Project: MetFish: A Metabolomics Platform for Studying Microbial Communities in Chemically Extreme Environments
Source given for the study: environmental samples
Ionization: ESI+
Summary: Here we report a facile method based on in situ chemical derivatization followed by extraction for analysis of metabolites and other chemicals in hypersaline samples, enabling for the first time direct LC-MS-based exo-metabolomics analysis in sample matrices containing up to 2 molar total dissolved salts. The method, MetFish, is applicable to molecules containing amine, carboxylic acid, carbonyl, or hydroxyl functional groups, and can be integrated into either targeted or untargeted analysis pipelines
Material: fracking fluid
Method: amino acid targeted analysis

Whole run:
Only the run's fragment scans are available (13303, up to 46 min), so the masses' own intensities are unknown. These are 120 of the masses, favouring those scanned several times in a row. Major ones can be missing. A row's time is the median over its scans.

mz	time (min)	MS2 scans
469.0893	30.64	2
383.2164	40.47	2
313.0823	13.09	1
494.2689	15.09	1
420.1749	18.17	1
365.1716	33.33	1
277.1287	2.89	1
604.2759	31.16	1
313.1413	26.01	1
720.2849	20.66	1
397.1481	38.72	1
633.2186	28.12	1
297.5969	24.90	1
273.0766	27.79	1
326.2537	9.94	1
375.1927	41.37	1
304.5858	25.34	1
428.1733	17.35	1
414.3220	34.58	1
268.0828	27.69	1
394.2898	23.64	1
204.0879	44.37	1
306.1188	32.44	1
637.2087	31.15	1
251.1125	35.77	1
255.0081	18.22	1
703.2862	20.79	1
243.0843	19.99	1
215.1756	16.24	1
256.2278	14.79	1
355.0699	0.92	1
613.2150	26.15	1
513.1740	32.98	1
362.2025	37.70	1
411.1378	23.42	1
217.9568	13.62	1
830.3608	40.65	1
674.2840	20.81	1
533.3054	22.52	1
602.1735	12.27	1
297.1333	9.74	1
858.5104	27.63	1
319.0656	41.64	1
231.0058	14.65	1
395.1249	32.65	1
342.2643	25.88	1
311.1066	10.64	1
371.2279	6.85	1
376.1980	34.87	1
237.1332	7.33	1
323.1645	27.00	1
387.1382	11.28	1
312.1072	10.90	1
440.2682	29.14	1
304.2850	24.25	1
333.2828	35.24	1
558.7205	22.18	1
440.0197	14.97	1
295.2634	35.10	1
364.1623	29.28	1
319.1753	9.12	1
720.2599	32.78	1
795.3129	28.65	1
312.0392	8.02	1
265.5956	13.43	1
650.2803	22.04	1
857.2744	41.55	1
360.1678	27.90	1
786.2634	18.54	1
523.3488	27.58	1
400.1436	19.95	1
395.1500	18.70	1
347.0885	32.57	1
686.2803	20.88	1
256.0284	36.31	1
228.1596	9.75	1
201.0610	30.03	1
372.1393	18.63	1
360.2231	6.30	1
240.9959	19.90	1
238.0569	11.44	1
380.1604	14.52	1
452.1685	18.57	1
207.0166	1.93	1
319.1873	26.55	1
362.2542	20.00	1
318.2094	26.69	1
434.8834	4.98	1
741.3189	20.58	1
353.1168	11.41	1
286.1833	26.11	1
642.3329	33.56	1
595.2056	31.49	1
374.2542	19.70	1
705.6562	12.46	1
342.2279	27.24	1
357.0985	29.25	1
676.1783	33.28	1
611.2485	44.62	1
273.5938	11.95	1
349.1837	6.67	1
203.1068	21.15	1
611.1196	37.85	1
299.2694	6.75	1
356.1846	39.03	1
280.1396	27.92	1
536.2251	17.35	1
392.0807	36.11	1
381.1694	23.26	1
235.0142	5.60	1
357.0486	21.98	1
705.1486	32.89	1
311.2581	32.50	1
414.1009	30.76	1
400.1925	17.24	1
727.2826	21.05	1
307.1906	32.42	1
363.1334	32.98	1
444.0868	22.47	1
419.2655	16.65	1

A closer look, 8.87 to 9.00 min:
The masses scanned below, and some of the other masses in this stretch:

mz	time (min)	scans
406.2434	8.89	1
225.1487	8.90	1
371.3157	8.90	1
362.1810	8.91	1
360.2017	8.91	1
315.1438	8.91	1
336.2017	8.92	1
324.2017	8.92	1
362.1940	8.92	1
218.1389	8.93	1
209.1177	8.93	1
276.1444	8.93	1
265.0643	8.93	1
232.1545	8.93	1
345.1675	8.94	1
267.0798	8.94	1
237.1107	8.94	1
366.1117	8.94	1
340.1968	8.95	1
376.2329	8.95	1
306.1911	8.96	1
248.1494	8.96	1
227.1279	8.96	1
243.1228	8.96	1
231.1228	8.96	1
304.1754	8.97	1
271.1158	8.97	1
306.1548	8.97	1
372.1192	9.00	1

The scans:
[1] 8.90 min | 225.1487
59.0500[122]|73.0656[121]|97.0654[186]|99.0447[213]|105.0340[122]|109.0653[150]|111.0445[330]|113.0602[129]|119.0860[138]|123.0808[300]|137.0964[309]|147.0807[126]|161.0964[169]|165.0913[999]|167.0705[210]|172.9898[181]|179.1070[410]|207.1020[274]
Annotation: The ion is C13H21O3+.
Fragment ions: 59.0500 C3H7O+ | 73.0656 C4H9O+ | 97.0654 C6H9O+ | 99.0447 C5H7O2+ | 105.0340 C7H5O+ | 109.0653 C7H9O+ | 111.0445 C6H7O2+ | 113.0602 C6H9O2+ | 119.0860 C9H11+ | 123.0808 C8H11O+ | 137.0964 C9H13O+ loss of C4H8O2 | 147.0807 C10H11O+ | 161.0964 C11H13O+ | 165.0913 C10H13O2+ loss of C3H8O | 167.0705 C9H11O3+ loss of C4H10 | 179.1070 C11H15O2+ loss of C2H6O

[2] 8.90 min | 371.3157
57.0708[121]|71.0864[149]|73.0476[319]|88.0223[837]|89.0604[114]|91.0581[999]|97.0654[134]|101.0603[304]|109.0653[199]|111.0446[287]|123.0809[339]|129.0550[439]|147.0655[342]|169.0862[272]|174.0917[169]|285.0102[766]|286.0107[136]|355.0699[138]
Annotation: Best ion formula, uncertain: C22H43O4+. Some main peaks are unassigned, so the spectrum may be mixed.

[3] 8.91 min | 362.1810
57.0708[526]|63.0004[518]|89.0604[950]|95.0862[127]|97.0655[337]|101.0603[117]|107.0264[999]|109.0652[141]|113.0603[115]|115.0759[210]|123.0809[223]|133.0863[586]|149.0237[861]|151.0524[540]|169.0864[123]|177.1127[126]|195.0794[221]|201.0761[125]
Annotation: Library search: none. Formula: undetermined. Low-mass fragments fit 123.0809 C8H11O+, 115.0759 C6H11O2+, 113.0603 C6H9O2+, 109.0652 C7H9O+, 101.0603 C5H9O2+, 97.0655 C6H9O+, 95.0862 C7H11+, 89.0604 C4H9O2+, 57.0708 C4H9+. Often a marker: 89.0604 (polyethylene glycol unit); isomers are possible.

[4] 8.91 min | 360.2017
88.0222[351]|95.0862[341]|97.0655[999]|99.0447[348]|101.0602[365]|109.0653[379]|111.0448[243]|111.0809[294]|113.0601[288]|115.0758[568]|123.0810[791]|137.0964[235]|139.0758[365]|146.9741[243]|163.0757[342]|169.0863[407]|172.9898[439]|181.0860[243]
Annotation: Best ion formula, uncertain: C17H30NO7+.
Fragment ions: 95.0862 C7H11+ | 97.0655 C6H9O+ | 99.0447 C5H7O2+ | 101.0602 C5H9O2+ | 109.0653 C7H9O+ | 111.0448 C6H7O2+ | 111.0809 C7H11O+ | 113.0601 C6H9O2+ | 115.0758 C6H11O2+ | 123.0810 C8H11O+ | 137.0964 C9H13O+ | 139.0758 C8H11O2+ | 163.0757 C10H11O2+ | 169.0863 C9H13O3+ | 181.0860 C10H13O3+

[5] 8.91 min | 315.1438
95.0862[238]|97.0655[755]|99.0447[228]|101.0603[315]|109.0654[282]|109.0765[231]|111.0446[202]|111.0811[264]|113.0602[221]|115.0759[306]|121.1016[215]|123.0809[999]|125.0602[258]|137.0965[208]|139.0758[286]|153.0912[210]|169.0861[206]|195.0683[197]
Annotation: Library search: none. Formula candidates: C15H23O7+ 0.80. If right, neutral C15H22O7, [M+H]+. Under C15H23O7+: assigned ions: 169.0861 C9H13O3+, 153.0912 C9H13O2+, 139.0758 C8H11O2+, 137.0965 C9H13O+, 125.0602 C7H9O2+, 123.0809 C8H11O+, 121.1016 C9H13+, 115.0759 C6H11O2+, 113.0602 C6H9O2+, 111.0811 C7H11O+, 111.0446 C6H7O2+, 109.0654 C7H9O+, 101.0603 C5H9O2+, 99.0447 C5H7O2+, 97.0655 C6H9O+, 95.0862 C7H11+. Losses from the precursor: C6H10O4 to 169.0861, C6H10O5 to 153.0912.

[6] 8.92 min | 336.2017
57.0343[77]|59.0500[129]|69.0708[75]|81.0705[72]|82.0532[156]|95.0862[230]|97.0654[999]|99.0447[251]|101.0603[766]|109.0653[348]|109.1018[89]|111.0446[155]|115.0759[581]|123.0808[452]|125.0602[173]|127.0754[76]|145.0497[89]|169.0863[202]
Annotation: C15H30NO7+; most likely C15H26O7 as [M+NH4]+. No structure assigned.
Fragment ions: 57.0343 C3H5O+ | 59.0500 C3H7O+ | 69.0708 C5H9+ | 81.0705 C6H9+ | 95.0862 C7H11+ | 97.0654 C6H9O+ | 99.0447 C5H7O2+ | 101.0603 C5H9O2+ | 109.0653 C7H9O+ | 109.1018 C8H13+ | 111.0446 C6H7O2+ | 115.0759 C6H11O2+ | 123.0808 C8H11O+ | 125.0602 C7H9O2+ | 127.0754 C7H11O2+ | 145.0497 C6H9O4+ | 169.0863 C9H13O3+

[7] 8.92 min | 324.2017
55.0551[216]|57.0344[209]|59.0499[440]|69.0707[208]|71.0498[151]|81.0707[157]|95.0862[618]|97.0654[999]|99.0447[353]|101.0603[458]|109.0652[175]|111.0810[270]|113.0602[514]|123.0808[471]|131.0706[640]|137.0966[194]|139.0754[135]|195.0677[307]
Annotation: C14H30NO7+; most likely C14H26O7 as [M+NH4]+. No structure assigned.
Fragment ions: 55.0551 C4H7+ | 57.0344 C3H5O+ | 59.0499 C3H7O+ | 69.0707 C5H9+ | 71.0498 C4H7O+ | 81.0707 C6H9+ | 95.0862 C7H11+ | 97.0654 C6H9O+ | 99.0447 C5H7O2+ | 101.0603 C5H9O2+ | 109.0652 C7H9O+ | 111.0810 C7H11O+ | 113.0602 C6H9O2+ | 123.0808 C8H11O+ | 131.0706 C6H11O3+ | 137.0966 C9H13O+ | 139.0754 C8H11O2+

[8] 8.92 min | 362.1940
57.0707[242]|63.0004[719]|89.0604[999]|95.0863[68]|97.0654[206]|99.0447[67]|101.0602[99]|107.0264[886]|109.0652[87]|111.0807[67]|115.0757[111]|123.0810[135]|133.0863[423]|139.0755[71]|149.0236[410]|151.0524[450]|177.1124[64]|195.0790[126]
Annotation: Tentatively OCCOCCOCCOCCOCCOCCOCCCl (C14H29ClO7, [M+NH4]+). A better scan would help confirm this.
Ranked candidates for C14H29ClO7 [M+NH4]+: 0.53 OCCOCCOCCOCCOCCOCCOCCCl | 0.47 other
Fragment ions: 57.0707 C4H9+ | 63.0004 C2H4Cl+ | 89.0604 C4H9O2+ | 95.0863 C7H11+ | 97.0654 C6H9O+ | 99.0447 C5H7O2+ | 101.0602 C5H9O2+ | 107.0264 C4H8ClO+ | 109.0652 C7H9O+ | 111.0807 C7H11O+ | 115.0757 C6H11O2+ | 123.0810 C8H11O+ | 133.0863 C6H13O3+ | 139.0755 C8H11O2+ | 151.0524 C6H12ClO2+ | 177.1124 C8H17O4+ | 195.0790 C8H16ClO3+

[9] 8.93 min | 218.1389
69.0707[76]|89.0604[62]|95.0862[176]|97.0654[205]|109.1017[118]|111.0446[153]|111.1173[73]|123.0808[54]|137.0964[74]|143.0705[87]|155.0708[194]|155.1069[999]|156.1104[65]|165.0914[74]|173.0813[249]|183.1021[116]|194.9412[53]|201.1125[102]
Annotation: The ion is C10H20NO4+.
Fragment ions: 69.0707 C5H9+ | 89.0604 C4H9O2+ | 95.0862 C7H11+ | 97.0654 C6H9O+ | 109.1017 C8H13+ | 111.0446 C6H7O2+ | 111.1173 C8H15+ | 123.0808 C8H11O+ | 137.0964 C9H13O+ | 143.0705 C7H11O3+ loss of C3H9NO | 155.0708 C8H11O3+ | 155.1069 C9H15O2+ loss of CH5NO2 | 165.0914 C10H13O2+ loss of 2 H2O + NH3 | 173.0813 C8H13O4+ loss of C2H7N | 183.1021 C10H15O3+ loss of H2O + NH3 | 201.1125 C10H17O4+ loss of NH3

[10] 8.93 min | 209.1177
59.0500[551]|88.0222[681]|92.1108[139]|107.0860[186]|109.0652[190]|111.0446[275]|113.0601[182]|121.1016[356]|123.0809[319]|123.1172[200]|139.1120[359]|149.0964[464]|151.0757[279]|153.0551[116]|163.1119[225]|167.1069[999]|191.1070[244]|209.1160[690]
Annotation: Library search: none. Formula: undetermined. Losses from the precursor: H2O to 191.1070, C2H2O to 167.1069, CH2O2 to 163.1119, C2H4O2 to 149.0964. Low-mass fragments fit 123.1172 C9H15+, 123.0809 C8H11O+, 121.1016 C9H13+, 113.0601 C6H9O2+, 111.0446 C6H7O2+, 109.0652 C7H9O+, 107.0860 C8H11+, 59.0500 C3H7O+.

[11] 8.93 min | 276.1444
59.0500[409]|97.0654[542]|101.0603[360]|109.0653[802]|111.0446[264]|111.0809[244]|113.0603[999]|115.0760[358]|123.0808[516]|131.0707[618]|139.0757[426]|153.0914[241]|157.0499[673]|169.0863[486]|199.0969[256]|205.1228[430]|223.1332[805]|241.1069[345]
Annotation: Best ion formula, uncertain: C12H22NO6+. This spectrum alone may not be enough to confirm it.
Fragment ions: 59.0500 C3H7O+ | 97.0654 C6H9O+ | 101.0603 C5H9O2+ | 109.0653 C7H9O+ | 111.0446 C6H7O2+ | 111.0809 C7H11O+ | 113.0603 C6H9O2+ | 115.0760 C6H11O2+ | 123.0808 C8H11O+ | 131.0707 C6H11O3+ | 139.0757 C8H11O2+ | 153.0914 C9H13O2+ | 157.0499 C7H9O4+ | 169.0863 C9H13O3+ | 199.0969 C10H15O4+ loss of C2H7NO2

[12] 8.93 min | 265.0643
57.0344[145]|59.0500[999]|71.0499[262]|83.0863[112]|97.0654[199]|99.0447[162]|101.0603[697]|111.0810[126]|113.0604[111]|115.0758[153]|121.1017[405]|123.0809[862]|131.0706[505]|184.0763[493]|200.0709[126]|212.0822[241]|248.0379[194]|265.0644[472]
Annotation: Best formula C12H12N2O3S as [M+H]+; not identified further.
Fragment ions: 57.0344 C3H5O+ | 59.0500 C3H7O+ | 71.0499 C4H7O+ | 97.0654 C6H9O+ | 99.0447 C5H7O2+ | 101.0603 C5H9O2+ | 113.0604 C6H9O2+ | 121.1017 C9H13+ | 123.0809 C8H11O+ | 184.0763 C12H10NO+ loss of H3NO2S | 200.0709 C12H10NO2+ loss of H3NOS | 248.0379 C12H10NO3S+ loss of NH3 | 265.0644 C12H13N2O3S+ (precursor)

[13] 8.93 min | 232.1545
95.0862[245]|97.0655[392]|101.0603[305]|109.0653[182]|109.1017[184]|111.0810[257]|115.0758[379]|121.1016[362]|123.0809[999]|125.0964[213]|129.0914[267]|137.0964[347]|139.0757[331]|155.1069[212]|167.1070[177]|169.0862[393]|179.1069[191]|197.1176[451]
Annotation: The ion is C11H22NO4+.
Fragment ions: 95.0862 C7H11+ | 97.0655 C6H9O+ | 101.0603 C5H9O2+ | 109.0653 C7H9O+ | 109.1017 C8H13+ | 111.0810 C7H11O+ | 115.0758 C6H11O2+ | 121.1016 C9H13+ | 123.0809 C8H11O+ | 125.0964 C8H13O+ | 129.0914 C7H13O2+ | 137.0964 C9H13O+ | 139.0757 C8H11O2+ | 155.1069 C9H15O2+ loss of C2H7NO2 | 167.1070 C10H15O2+ | 169.0862 C9H13O3+ | 179.1069 C11H15O2+ loss of 2 H2O + NH3 | 197.1176 C11H17O3+ loss of H2O + NH3

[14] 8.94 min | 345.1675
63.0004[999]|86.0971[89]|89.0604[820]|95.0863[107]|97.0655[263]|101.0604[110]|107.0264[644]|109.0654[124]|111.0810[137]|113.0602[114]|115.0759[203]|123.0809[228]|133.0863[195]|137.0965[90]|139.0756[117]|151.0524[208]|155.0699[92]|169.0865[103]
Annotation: Elutes with scan 8, and together they fit one molecule, C14H29ClO7, as [M+NH4]+ there and [M+H]+ here. Without that clue: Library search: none. Formula candidates: C13H30O8P+ 0.49. Low-mass fragments fit 137.0965 C9H13O+, 123.0809 C8H11O+, 115.0759 C6H11O2+, 113.0602 C6H9O2+, 111.0810 C7H11O+, 109.0654 C7H9O+, 101.0604 C5H9O2+, 97.0655 C6H9O+, 95.0863 C7H11+, 89.0604 C4H9O2+, 86.0971 C5H12N+. Often a marker: 89.0604 (polyethylene glycol unit); isomers are possible.

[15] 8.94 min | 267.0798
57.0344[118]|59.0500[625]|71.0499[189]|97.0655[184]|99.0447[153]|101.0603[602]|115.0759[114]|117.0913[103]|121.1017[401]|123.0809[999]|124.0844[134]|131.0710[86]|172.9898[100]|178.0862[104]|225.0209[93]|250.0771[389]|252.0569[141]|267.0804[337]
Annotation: Best ion formula, uncertain: C12H15N2O3S+. Another ion of the same compound would help confirm this.
Fragment ions: 57.0344 C3H5O+ | 59.0500 C3H7O+ | 71.0499 C4H7O+ | 97.0655 C6H9O+ | 99.0447 C5H7O2+ | 101.0603 C5H9O2+ | 115.0759 C6H11O2+ | 121.1017 C9H13+ | 123.0809 C8H11O+ | 131.0710 C6H11O3+ | 178.0862 C10H12NO2+ loss of C2H3NOS | 252.0569 C11H12N2O3S+• | 267.0804 C12H15N2O3S+ (precursor)

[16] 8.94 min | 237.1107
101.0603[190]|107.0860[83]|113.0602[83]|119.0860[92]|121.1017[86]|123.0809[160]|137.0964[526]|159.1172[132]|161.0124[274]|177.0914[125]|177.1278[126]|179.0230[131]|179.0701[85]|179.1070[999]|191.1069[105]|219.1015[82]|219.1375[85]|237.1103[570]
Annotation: Best ion formula, uncertain: C11H18NaO4+.
Fragment ions: 101.0603 C5H9O2+ | 107.0860 C8H11+ | 113.0602 C6H9O2+ | 119.0860 C9H11+ | 121.1017 C9H13+ | 123.0809 C8H11O+ | 137.0964 C9H13O+ | 177.0914 C11H13O2+ | 179.1070 C11H15O2+ | 237.1103 C11H18NaO4+ (precursor)

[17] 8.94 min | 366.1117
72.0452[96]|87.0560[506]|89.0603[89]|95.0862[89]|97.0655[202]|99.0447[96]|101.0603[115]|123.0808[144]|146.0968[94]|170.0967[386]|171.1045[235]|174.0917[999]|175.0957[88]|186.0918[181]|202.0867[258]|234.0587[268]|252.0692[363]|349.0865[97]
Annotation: Likely calcium adduct ion: CaC12H25N3O5Cl+.

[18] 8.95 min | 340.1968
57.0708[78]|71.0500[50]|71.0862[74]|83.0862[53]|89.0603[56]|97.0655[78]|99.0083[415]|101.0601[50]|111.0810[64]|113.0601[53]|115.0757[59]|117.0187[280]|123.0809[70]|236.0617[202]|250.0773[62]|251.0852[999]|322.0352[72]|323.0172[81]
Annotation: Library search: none. Formula: undetermined. Low-mass fragments fit 123.0809 C8H11O+, 115.0757 C6H11O2+, 113.0601 C6H9O2+, 111.0810 C7H11O+, 99.0083 C4H3O3+, 97.0655 C6H9O+, 89.0603 C4H9O2+, 83.0862 C6H11+, 71.0862 C5H11+, 57.0708 C4H9+.

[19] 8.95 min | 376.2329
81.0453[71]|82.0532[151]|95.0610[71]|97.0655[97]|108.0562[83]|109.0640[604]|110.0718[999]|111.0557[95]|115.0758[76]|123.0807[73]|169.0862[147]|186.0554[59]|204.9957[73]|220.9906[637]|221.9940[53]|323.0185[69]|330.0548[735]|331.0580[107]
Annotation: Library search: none. Formula: undetermined. Low-mass fragments fit 115.0758 C6H11O2+, 111.0557 C5H7N2O+, 110.0718 C5H8N3+, 108.0562 C5H6N3+, 97.0655 C6H9O+, 95.0610 C5H7N2+, 81.0453 C4H5N2+. Often a marker: 110.0718 (histidine immonium); isomers are possible.

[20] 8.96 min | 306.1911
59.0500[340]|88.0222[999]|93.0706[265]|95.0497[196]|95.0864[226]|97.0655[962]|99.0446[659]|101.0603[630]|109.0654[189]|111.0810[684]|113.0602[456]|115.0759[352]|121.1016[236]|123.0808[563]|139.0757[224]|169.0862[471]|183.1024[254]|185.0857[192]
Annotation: Best ion formula, uncertain: C14H28NO6+.
Fragment ions: 59.0500 C3H7O+ | 93.0706 C7H9+ | 95.0497 C6H7O+ | 95.0864 C7H11+ | 97.0655 C6H9O+ | 99.0446 C5H7O2+ | 101.0603 C5H9O2+ | 109.0654 C7H9O+ | 111.0810 C7H11O+ | 113.0602 C6H9O2+ | 115.0759 C6H11O2+ | 121.1016 C9H13+ | 123.0808 C8H11O+ | 139.0757 C8H11O2+

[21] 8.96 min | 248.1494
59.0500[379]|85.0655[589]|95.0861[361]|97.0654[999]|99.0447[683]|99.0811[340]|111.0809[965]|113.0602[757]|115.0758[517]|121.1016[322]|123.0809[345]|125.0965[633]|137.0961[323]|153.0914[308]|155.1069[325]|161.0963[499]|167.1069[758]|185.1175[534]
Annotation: C11H22NO5+; most likely C11H18O5 as [M+NH4]+. No structure assigned.
Fragment ions: 59.0500 C3H7O+ | 85.0655 C5H9O+ | 95.0861 C7H11+ | 97.0654 C6H9O+ | 99.0447 C5H7O2+ | 99.0811 C6H11O+ | 111.0809 C7H11O+ | 113.0602 C6H9O2+ | 115.0758 C6H11O2+ | 121.1016 C9H13+ | 123.0809 C8H11O+ | 125.0965 C8H13O+ | 137.0961 C9H13O+ | 153.0914 C9H13O2+ | 155.1069 C9H15O2+ loss of C2H7NO3 | 167.1069 C10H15O2+ | 185.1175 C10H17O3+ loss of CH5NO2

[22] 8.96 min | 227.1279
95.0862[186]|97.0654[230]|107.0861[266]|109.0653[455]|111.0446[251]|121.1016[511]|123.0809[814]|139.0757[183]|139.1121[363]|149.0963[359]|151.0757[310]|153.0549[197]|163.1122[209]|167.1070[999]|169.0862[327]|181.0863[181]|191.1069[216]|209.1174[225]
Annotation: The ion is C12H19O4+.
Fragment ions: 95.0862 C7H11+ | 97.0654 C6H9O+ | 107.0861 C8H11+ | 109.0653 C7H9O+ | 111.0446 C6H7O2+ | 121.1016 C9H13+ | 123.0809 C8H11O+ | 139.0757 C8H11O2+ loss of C4H8O2 | 139.1121 C9H15O+ loss of C3H4O3 | 149.0963 C10H13O+ loss of C2H6O3 | 151.0757 C9H11O2+ loss of C3H8O2 | 153.0549 C8H9O3+ loss of C4H10O | 163.1122 C11H15O+ loss of CH2O2 + H2O | 167.1070 C10H15O2+ loss of C2H4O2 | 169.0862 C9H13O3+ loss of C3H6O | 181.0863 C10H13O3+ loss of C2H6O | 191.1069 C12H15O2+ loss of 2 H2O | 209.1174 C12H17O3+ loss of H2O

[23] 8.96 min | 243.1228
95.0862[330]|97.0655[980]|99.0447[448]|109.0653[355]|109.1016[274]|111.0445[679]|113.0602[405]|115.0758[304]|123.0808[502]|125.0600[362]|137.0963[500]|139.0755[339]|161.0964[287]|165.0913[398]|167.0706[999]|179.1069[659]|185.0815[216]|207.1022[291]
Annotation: C12H19O5+; most likely C12H18O5 as [M+H]+. No structure assigned.
Fragment ions: 95.0862 C7H11+ | 97.0655 C6H9O+ | 99.0447 C5H7O2+ | 109.0653 C7H9O+ | 109.1016 C8H13+ | 111.0445 C6H7O2+ | 113.0602 C6H9O2+ | 115.0758 C6H11O2+ | 123.0808 C8H11O+ | 125.0600 C7H9O2+ | 137.0963 C9H13O+ | 139.0755 C8H11O2+ | 161.0964 C11H13O+ | 165.0913 C10H13O2+ loss of C2H6O3 | 167.0706 C9H11O3+ loss of C3H8O2 | 179.1069 C11H15O2+ loss of CH2O2 + H2O | 185.0815 C9H13O4+ loss of C3H6O | 207.1022 C12H15O3+ loss of 2 H2O

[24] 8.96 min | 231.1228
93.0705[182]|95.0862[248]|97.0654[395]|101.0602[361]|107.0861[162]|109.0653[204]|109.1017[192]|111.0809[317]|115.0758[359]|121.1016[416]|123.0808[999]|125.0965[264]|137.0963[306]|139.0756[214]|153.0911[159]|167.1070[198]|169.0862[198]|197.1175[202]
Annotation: C11H19O5+; most likely C11H18O5 as [M+H]+. No structure assigned.
Fragment ions: 93.0705 C7H9+ | 95.0862 C7H11+ | 97.0654 C6H9O+ | 101.0602 C5H9O2+ | 107.0861 C8H11+ | 109.0653 C7H9O+ | 109.1017 C8H13+ | 111.0809 C7H11O+ | 115.0758 C6H11O2+ | 121.1016 C9H13+ | 123.0808 C8H11O+ | 125.0965 C8H13O+ | 137.0963 C9H13O+ loss of C2H6O4 | 139.0756 C8H11O2+ loss of C3H8O3 | 153.0911 C9H13O2+ loss of C2H6O3 | 167.1070 C10H15O2+ loss of CH2O2 + H2O | 169.0862 C9H13O3+ loss of C2H6O2

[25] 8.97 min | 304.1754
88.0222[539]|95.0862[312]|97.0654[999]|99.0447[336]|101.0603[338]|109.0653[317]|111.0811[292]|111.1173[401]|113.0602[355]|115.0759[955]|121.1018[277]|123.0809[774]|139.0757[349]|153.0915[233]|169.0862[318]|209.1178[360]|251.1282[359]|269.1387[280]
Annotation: C14H26NO6+; most likely C14H22O6 as [M+NH4]+. No structure assigned.
Fragment ions: 95.0862 C7H11+ | 97.0654 C6H9O+ | 99.0447 C5H7O2+ | 101.0603 C5H9O2+ | 109.0653 C7H9O+ | 111.0811 C7H11O+ | 111.1173 C8H15+ | 113.0602 C6H9O2+ | 115.0759 C6H11O2+ | 121.1018 C9H13+ | 123.0809 C8H11O+ | 139.0757 C8H11O2+ | 153.0915 C9H13O2+ | 169.0862 C9H13O3+ | 209.1178 C12H17O3+ | 251.1282 C14H19O4+ loss of 2 H2O + NH3 | 269.1387 C14H21O5+ loss of H2O + NH3

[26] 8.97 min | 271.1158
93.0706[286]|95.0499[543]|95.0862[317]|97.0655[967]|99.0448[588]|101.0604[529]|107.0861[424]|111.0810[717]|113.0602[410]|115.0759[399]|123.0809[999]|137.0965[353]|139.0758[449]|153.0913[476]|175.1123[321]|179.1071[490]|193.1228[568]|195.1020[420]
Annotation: The ion is C11H20NaO6+. Another ion of the same compound would help confirm this.
Fragment ions: 93.0706 C7H9+ | 95.0499 C6H7O+ | 95.0862 C7H11+ | 97.0655 C6H9O+ | 99.0448 C5H7O2+ | 101.0604 C5H9O2+ | 107.0861 C8H11+ | 111.0810 C7H11O+ | 113.0602 C6H9O2+ | 115.0759 C6H11O2+ | 123.0809 C8H11O+ | 137.0965 C9H13O+ | 139.0758 C8H11O2+ | 153.0913 C9H13O2+ | 179.1071 C11H15O2+ | 195.1020 C11H15O3+

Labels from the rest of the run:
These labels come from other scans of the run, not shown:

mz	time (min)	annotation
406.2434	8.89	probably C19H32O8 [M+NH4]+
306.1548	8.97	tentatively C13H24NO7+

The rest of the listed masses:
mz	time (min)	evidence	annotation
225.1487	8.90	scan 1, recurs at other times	C13H21O3+ (perhaps background, or a peak's tail)
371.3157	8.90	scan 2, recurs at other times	tentatively C22H43O4+ (the spectrum may be mixed) (perhaps background, or a peak's tail)
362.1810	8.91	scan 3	unlabelled
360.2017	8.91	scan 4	tentatively C17H30NO7+
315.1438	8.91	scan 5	unlabelled
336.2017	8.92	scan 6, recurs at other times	probably C15H26O7 [M+NH4]+ (perhaps background, or a peak's tail)
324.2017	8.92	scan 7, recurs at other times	probably C14H26O7 [M+NH4]+ (perhaps background, or a peak's tail)
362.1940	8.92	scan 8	tentatively OCCOCCOCCOCCOCCOCCOCCCl, C14H29ClO7 [M+NH4]+, usually a lab contaminant
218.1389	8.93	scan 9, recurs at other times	C10H20NO4+ (perhaps background, or a peak's tail)
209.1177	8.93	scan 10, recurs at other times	unlabelled (perhaps background, or a peak's tail)
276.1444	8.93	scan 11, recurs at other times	tentatively C12H22NO6+ (perhaps background, or a peak's tail)
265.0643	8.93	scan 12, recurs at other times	probably C12H12N2O3S [M+H]+ (perhaps background, or a peak's tail)
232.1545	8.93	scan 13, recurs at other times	C11H22NO4+ (perhaps background, or a peak's tail)
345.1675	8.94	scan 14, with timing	probably [M+H]+ of the molecule that gives 362.1940 (tentatively OCCOCCOCCOCCOCCOCCOCCCl), usually a lab contaminant
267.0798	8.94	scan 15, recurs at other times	tentatively C12H15N2O3S+ (perhaps background, or a peak's tail)
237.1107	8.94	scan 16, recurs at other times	tentatively C11H18NaO4+ (perhaps background, or a peak's tail)
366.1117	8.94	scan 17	probably a calcium adduct ion
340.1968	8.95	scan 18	unlabelled
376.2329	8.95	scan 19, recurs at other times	unlabelled (perhaps background, or a peak's tail)
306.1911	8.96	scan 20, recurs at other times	tentatively C14H28NO6+ (perhaps background, or a peak's tail)
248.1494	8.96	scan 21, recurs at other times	probably C11H18O5 [M+NH4]+ (perhaps background, or a peak's tail)
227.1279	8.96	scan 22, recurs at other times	C12H19O4+ (perhaps background, or a peak's tail)
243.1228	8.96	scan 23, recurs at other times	probably C12H18O5 [M+H]+ (perhaps background, or a peak's tail)
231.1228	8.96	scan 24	probably C11H18O5 [M+H]+
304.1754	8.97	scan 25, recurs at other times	probably C14H22O6 [M+NH4]+ (perhaps background, or a peak's tail)
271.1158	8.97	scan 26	probably C11H20NaO6+
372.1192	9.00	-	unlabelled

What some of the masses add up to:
- At 8.92 min, 2 masses probably come from one molecule, tentatively OCCOCCOCCOCCOCCOCCOCCCl (C14H29ClO7), usually a lab contaminant: 362.1940 [M+NH4]+ and 345.1675 [M+H]+.